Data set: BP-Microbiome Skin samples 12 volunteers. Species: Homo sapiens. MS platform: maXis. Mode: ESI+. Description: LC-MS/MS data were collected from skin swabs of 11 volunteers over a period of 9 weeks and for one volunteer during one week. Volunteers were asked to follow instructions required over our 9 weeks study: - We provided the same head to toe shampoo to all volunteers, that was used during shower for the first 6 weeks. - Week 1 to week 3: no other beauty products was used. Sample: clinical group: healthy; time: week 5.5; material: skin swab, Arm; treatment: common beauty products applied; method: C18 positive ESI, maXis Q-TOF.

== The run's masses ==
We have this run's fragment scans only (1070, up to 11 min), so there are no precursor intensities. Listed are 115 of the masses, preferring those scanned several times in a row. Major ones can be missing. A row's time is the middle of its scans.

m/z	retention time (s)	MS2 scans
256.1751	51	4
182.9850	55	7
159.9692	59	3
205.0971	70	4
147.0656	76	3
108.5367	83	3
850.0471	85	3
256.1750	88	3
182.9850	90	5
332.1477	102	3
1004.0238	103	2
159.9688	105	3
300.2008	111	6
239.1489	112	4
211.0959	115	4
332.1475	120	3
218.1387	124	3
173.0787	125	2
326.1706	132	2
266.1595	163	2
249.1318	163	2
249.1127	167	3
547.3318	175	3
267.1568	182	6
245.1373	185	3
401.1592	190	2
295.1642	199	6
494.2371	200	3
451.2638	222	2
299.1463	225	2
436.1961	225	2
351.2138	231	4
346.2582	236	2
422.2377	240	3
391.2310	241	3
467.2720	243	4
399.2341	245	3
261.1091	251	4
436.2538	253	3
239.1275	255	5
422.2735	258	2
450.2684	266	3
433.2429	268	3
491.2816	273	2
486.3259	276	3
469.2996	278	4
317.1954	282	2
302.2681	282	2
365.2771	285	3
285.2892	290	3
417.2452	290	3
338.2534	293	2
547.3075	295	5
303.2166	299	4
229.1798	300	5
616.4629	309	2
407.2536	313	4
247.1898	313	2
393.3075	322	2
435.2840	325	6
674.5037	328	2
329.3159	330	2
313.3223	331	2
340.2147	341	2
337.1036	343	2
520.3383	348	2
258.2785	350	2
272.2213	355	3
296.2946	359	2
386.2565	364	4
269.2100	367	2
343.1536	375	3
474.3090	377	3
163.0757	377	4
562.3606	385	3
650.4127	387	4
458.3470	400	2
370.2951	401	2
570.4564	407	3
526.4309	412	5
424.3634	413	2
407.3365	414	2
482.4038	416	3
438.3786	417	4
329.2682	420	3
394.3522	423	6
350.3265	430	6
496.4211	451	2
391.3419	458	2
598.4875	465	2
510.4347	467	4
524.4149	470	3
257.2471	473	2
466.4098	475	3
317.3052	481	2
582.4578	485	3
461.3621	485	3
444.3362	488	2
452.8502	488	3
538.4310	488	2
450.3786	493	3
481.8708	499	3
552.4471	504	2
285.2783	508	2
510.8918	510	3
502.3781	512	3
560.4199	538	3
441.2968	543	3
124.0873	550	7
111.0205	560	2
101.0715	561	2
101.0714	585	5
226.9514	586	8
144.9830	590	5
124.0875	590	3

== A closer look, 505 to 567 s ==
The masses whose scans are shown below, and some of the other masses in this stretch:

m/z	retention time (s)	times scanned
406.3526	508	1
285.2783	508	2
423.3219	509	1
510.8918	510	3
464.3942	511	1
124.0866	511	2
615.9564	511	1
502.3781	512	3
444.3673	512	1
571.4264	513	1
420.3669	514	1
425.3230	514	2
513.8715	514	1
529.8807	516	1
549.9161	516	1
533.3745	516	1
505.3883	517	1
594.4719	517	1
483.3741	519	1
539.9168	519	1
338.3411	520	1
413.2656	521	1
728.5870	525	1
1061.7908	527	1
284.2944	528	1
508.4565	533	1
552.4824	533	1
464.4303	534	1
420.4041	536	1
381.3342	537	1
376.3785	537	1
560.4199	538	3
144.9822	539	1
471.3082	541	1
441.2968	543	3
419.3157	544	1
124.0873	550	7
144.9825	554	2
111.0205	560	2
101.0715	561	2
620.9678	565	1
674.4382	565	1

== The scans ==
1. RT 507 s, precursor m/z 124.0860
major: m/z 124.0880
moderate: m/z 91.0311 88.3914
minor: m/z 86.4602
The ion is C6H10N3+. A better scan would help confirm this.

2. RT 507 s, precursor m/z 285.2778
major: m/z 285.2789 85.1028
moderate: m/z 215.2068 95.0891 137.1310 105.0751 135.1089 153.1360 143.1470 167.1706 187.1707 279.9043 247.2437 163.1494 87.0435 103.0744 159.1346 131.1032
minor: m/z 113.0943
Tentative composition C18H37O2+. A better scan would help confirm this. Much of the strong signal is not assigned to this ion.

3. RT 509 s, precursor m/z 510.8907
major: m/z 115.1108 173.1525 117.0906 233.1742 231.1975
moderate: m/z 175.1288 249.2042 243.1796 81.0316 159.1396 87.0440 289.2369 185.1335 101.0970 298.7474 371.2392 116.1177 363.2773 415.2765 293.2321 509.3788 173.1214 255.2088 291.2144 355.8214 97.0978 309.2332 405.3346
Low-mass fragments fit 116.1177 C5H14N3+, 101.0970 C6H13O+, 87.0440 C4H7O2+.

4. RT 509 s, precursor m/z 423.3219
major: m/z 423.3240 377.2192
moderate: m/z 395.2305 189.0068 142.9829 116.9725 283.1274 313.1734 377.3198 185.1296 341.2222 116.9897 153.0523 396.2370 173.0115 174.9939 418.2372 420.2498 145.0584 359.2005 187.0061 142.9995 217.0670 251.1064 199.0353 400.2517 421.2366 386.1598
Tentative composition C27H44NaO2+. Another ion of the same compound would help confirm this. Much of the strong signal is not assigned to this ion.

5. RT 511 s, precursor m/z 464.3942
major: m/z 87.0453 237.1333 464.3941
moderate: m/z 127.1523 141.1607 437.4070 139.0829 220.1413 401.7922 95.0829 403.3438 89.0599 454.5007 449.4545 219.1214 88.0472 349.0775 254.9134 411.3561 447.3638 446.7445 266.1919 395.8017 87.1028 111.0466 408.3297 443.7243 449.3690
Neutral losses: C4H8 to 408.3297. Low-mass fragments fit 89.0599 C4H9O2+, 87.0453 C4H7O2+. Commonly read as 89.0599 (polyethylene glycol unit), though other structures fit. Ranked ion formulas (unconfirmed): C25H54NO6+, score 0.23.

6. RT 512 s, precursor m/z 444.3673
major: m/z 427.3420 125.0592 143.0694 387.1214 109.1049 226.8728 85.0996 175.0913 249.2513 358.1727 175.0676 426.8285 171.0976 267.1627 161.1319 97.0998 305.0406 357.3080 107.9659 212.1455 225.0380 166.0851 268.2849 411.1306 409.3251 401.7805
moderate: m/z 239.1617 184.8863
Tentative composition C25H50NO5+. A better scan would help confirm this.

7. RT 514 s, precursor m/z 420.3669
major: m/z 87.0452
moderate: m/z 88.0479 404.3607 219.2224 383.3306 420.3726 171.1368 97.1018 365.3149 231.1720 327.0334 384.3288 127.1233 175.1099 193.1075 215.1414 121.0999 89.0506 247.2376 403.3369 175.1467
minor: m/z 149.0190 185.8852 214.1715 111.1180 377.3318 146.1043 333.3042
Low-mass fragments fit 127.1233 C7H15N2+, 111.1180 C8H15+, 97.1018 C7H13+, 87.0452 C4H7O2+. Ranked ion formulas (unconfirmed): C23H50NO5+, score 0.30.

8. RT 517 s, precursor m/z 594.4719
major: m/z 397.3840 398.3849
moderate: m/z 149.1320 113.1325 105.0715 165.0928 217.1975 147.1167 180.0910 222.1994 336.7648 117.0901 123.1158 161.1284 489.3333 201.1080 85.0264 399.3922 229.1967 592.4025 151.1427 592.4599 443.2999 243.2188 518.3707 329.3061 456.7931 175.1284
[M+NH4]+ of C35H60O6; probably Daucosterol, CCC(CCC(C)C1CCC2C3CC=C4CC(OC5OC(CO)C(O)C(O)C5O)CCC4(C)C3CCC12C)C(C)C or a near isomer.

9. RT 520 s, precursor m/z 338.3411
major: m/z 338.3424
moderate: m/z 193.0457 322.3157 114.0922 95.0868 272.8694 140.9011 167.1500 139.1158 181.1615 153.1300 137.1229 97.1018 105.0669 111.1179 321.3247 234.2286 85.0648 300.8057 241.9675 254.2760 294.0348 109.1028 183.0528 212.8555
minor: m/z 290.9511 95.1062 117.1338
Tentative composition C22H44NO+. A better scan would help confirm this. Much of the strong signal is not assigned to this ion.

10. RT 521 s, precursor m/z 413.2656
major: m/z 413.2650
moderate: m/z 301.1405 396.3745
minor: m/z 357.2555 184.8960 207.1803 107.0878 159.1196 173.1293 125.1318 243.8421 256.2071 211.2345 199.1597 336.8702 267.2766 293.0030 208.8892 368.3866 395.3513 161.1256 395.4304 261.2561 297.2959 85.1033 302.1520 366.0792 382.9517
The ion is C24H38NaO4+. A better scan would help confirm this.

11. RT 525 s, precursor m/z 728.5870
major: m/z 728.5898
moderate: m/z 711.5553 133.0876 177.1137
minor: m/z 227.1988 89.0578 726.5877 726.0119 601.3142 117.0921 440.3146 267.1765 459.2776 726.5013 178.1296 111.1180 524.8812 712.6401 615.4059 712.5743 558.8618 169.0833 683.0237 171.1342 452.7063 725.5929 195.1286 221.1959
Tentative composition C38H82NO11+.

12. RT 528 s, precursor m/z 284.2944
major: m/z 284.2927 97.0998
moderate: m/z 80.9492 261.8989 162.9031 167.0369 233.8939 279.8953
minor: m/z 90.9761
The ion is C18H38NO+. Much of the strong signal is not assigned to this ion.

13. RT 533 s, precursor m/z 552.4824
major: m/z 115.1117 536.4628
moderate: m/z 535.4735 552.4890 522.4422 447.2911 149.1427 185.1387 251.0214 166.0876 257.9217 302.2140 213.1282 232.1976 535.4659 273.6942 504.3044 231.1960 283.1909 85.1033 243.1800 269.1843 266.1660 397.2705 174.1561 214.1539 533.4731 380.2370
Tentative composition C30H66NO7+. A better scan would help confirm this. Much of the strong signal is not assigned to this ion.

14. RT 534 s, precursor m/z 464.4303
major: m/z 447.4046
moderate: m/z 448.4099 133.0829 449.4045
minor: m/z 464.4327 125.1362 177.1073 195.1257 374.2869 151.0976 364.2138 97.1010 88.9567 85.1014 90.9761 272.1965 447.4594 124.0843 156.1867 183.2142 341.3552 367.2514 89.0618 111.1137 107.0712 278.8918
Ion C26H58NO5+, likely [M+NH4]+ of C26H54O5; structure open. A better scan would help confirm this. (p = 0.70).
Assigned peaks:
- 85.1014 = C6H13+
- 97.1010 = C7H13+
- 107.0712 = C4H11O3+
- 151.0976 = C6H15O4+
- 447.4046 = C26H55O5+ (NH3 lost)
- 464.4327 = C26H58NO5+ precursor
Chance of each structure for C26H54O5 [M+NH4]+:
- 2-[2-[2-(2-octadecoxyethoxy)ethoxy]ethoxy]ethanol, CCCCCCCCCCCCCCCCCCOCCOCCOCCOCCO 24%
- none of these 76%

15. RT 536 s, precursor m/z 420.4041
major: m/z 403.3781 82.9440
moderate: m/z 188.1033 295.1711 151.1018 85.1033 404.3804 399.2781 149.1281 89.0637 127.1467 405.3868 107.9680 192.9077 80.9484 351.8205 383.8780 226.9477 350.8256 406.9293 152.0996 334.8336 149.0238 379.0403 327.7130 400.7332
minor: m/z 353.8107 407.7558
Tentative composition C24H54NO4+. Much of the strong signal is not assigned to this ion.

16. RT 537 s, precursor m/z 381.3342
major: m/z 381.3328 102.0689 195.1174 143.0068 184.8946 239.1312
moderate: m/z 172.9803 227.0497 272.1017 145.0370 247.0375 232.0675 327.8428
The ion is C22H46NaO3+. Another ion of the same compound would help confirm this. Much of the strong signal is not assigned to this ion.

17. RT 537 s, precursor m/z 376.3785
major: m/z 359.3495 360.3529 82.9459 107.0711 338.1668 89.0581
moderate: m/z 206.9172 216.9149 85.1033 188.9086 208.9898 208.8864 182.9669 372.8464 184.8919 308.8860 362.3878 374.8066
The ion is C22H50NO3+. A better scan would help confirm this. Much of the strong signal is not assigned to this ion.

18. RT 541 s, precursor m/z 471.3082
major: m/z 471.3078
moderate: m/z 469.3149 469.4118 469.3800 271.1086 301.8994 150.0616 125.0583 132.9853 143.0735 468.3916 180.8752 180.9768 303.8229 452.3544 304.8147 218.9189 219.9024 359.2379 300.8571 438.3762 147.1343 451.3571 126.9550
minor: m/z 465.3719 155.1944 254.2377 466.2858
Tentative composition C27H44NaO5+. Another ion of the same compound would help confirm this. Much of the strong signal is not assigned to this ion.

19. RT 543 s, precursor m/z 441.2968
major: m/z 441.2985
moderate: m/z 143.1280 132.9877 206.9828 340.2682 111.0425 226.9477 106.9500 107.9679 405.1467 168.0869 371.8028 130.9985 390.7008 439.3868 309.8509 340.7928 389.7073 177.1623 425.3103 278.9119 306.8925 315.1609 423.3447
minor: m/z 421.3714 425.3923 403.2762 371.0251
Tentative composition C26H42NaO4+. Another ion of the same compound would help confirm this. Much of the strong signal is not assigned to this ion.

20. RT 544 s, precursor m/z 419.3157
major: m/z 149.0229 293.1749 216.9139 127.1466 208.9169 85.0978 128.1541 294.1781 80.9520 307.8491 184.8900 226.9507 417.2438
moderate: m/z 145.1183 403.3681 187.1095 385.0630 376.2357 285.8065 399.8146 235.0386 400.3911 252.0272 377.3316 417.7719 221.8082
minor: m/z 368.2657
Tentative composition C26H43O4+. Much of the strong signal is not assigned to this ion.

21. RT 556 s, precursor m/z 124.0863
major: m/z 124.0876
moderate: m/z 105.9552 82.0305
The ion is C6H10N3+. A better scan would help confirm this.

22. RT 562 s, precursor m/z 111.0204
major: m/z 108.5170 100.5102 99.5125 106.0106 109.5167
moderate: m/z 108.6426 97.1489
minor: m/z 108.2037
Tentative composition C2H8O3P+. A better scan would help confirm this. Much of the strong signal is not assigned to this ion.

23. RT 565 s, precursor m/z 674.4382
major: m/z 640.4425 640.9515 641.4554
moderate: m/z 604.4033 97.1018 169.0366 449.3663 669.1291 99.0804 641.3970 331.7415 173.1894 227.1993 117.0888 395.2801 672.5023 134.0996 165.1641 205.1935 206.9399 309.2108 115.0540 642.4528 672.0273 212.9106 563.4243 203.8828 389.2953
Low-mass fragments fit 173.1894 C11H25O+, 165.1641 C12H21+, 115.0540 C9H7+, 97.1018 C7H13+.

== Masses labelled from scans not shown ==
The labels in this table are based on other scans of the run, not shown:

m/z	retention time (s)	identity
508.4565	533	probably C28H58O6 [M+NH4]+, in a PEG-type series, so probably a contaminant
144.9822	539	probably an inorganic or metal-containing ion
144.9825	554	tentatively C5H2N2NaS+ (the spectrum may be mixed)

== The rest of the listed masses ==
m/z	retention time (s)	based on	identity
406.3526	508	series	likely an ethoxylated polymer, one of a series with steps of C2H4O
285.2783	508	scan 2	tentatively C18H37O2+ (the spectrum may be mixed)
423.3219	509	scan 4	tentatively C27H44NaO2+ (the spectrum may be mixed)
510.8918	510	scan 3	unknown
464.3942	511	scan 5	unknown
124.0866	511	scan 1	probably C6H10N3+
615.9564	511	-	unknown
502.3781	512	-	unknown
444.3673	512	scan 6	tentatively C25H50NO5+
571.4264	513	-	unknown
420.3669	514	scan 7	unknown
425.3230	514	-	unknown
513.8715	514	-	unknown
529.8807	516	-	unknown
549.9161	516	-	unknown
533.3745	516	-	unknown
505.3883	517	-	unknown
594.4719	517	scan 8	likely Daucosterol or an isomer, C35H60O6 [M+NH4]+
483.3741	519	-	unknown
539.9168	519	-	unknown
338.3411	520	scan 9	tentatively C22H44NO+ (the spectrum may be mixed)
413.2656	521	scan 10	probably C24H38NaO4+
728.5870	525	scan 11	tentatively C38H82NO11+
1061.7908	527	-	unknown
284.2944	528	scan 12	probably C18H38NO+ (the spectrum may be mixed)
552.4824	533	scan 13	tentatively C30H66NO7+ (the spectrum may be mixed), in a PEG-type series, so probably a contaminant
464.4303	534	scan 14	probably C26H54O5 [M+NH4]+, in a PEG-type series, so probably a contaminant
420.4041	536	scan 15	tentatively C24H54NO4+ (the spectrum may be mixed), in a PEG-type series, so probably a contaminant
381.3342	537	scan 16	probably C22H46NaO3+ (the spectrum may be mixed)
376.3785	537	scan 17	probably C22H50NO3+ (the spectrum may be mixed), in a PEG-type series, so probably a contaminant
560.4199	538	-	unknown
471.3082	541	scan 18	tentatively C27H44NaO5+ (the spectrum may be mixed)
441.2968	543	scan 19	tentatively C26H42NaO4+ (the spectrum may be mixed)
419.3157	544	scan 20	tentatively C26H43O4+ (the spectrum may be mixed)
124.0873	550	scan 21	probably C6H10N3+
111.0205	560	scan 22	tentatively C2H8O3P+ (the spectrum may be mixed)
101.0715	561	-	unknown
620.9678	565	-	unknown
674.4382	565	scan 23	unknown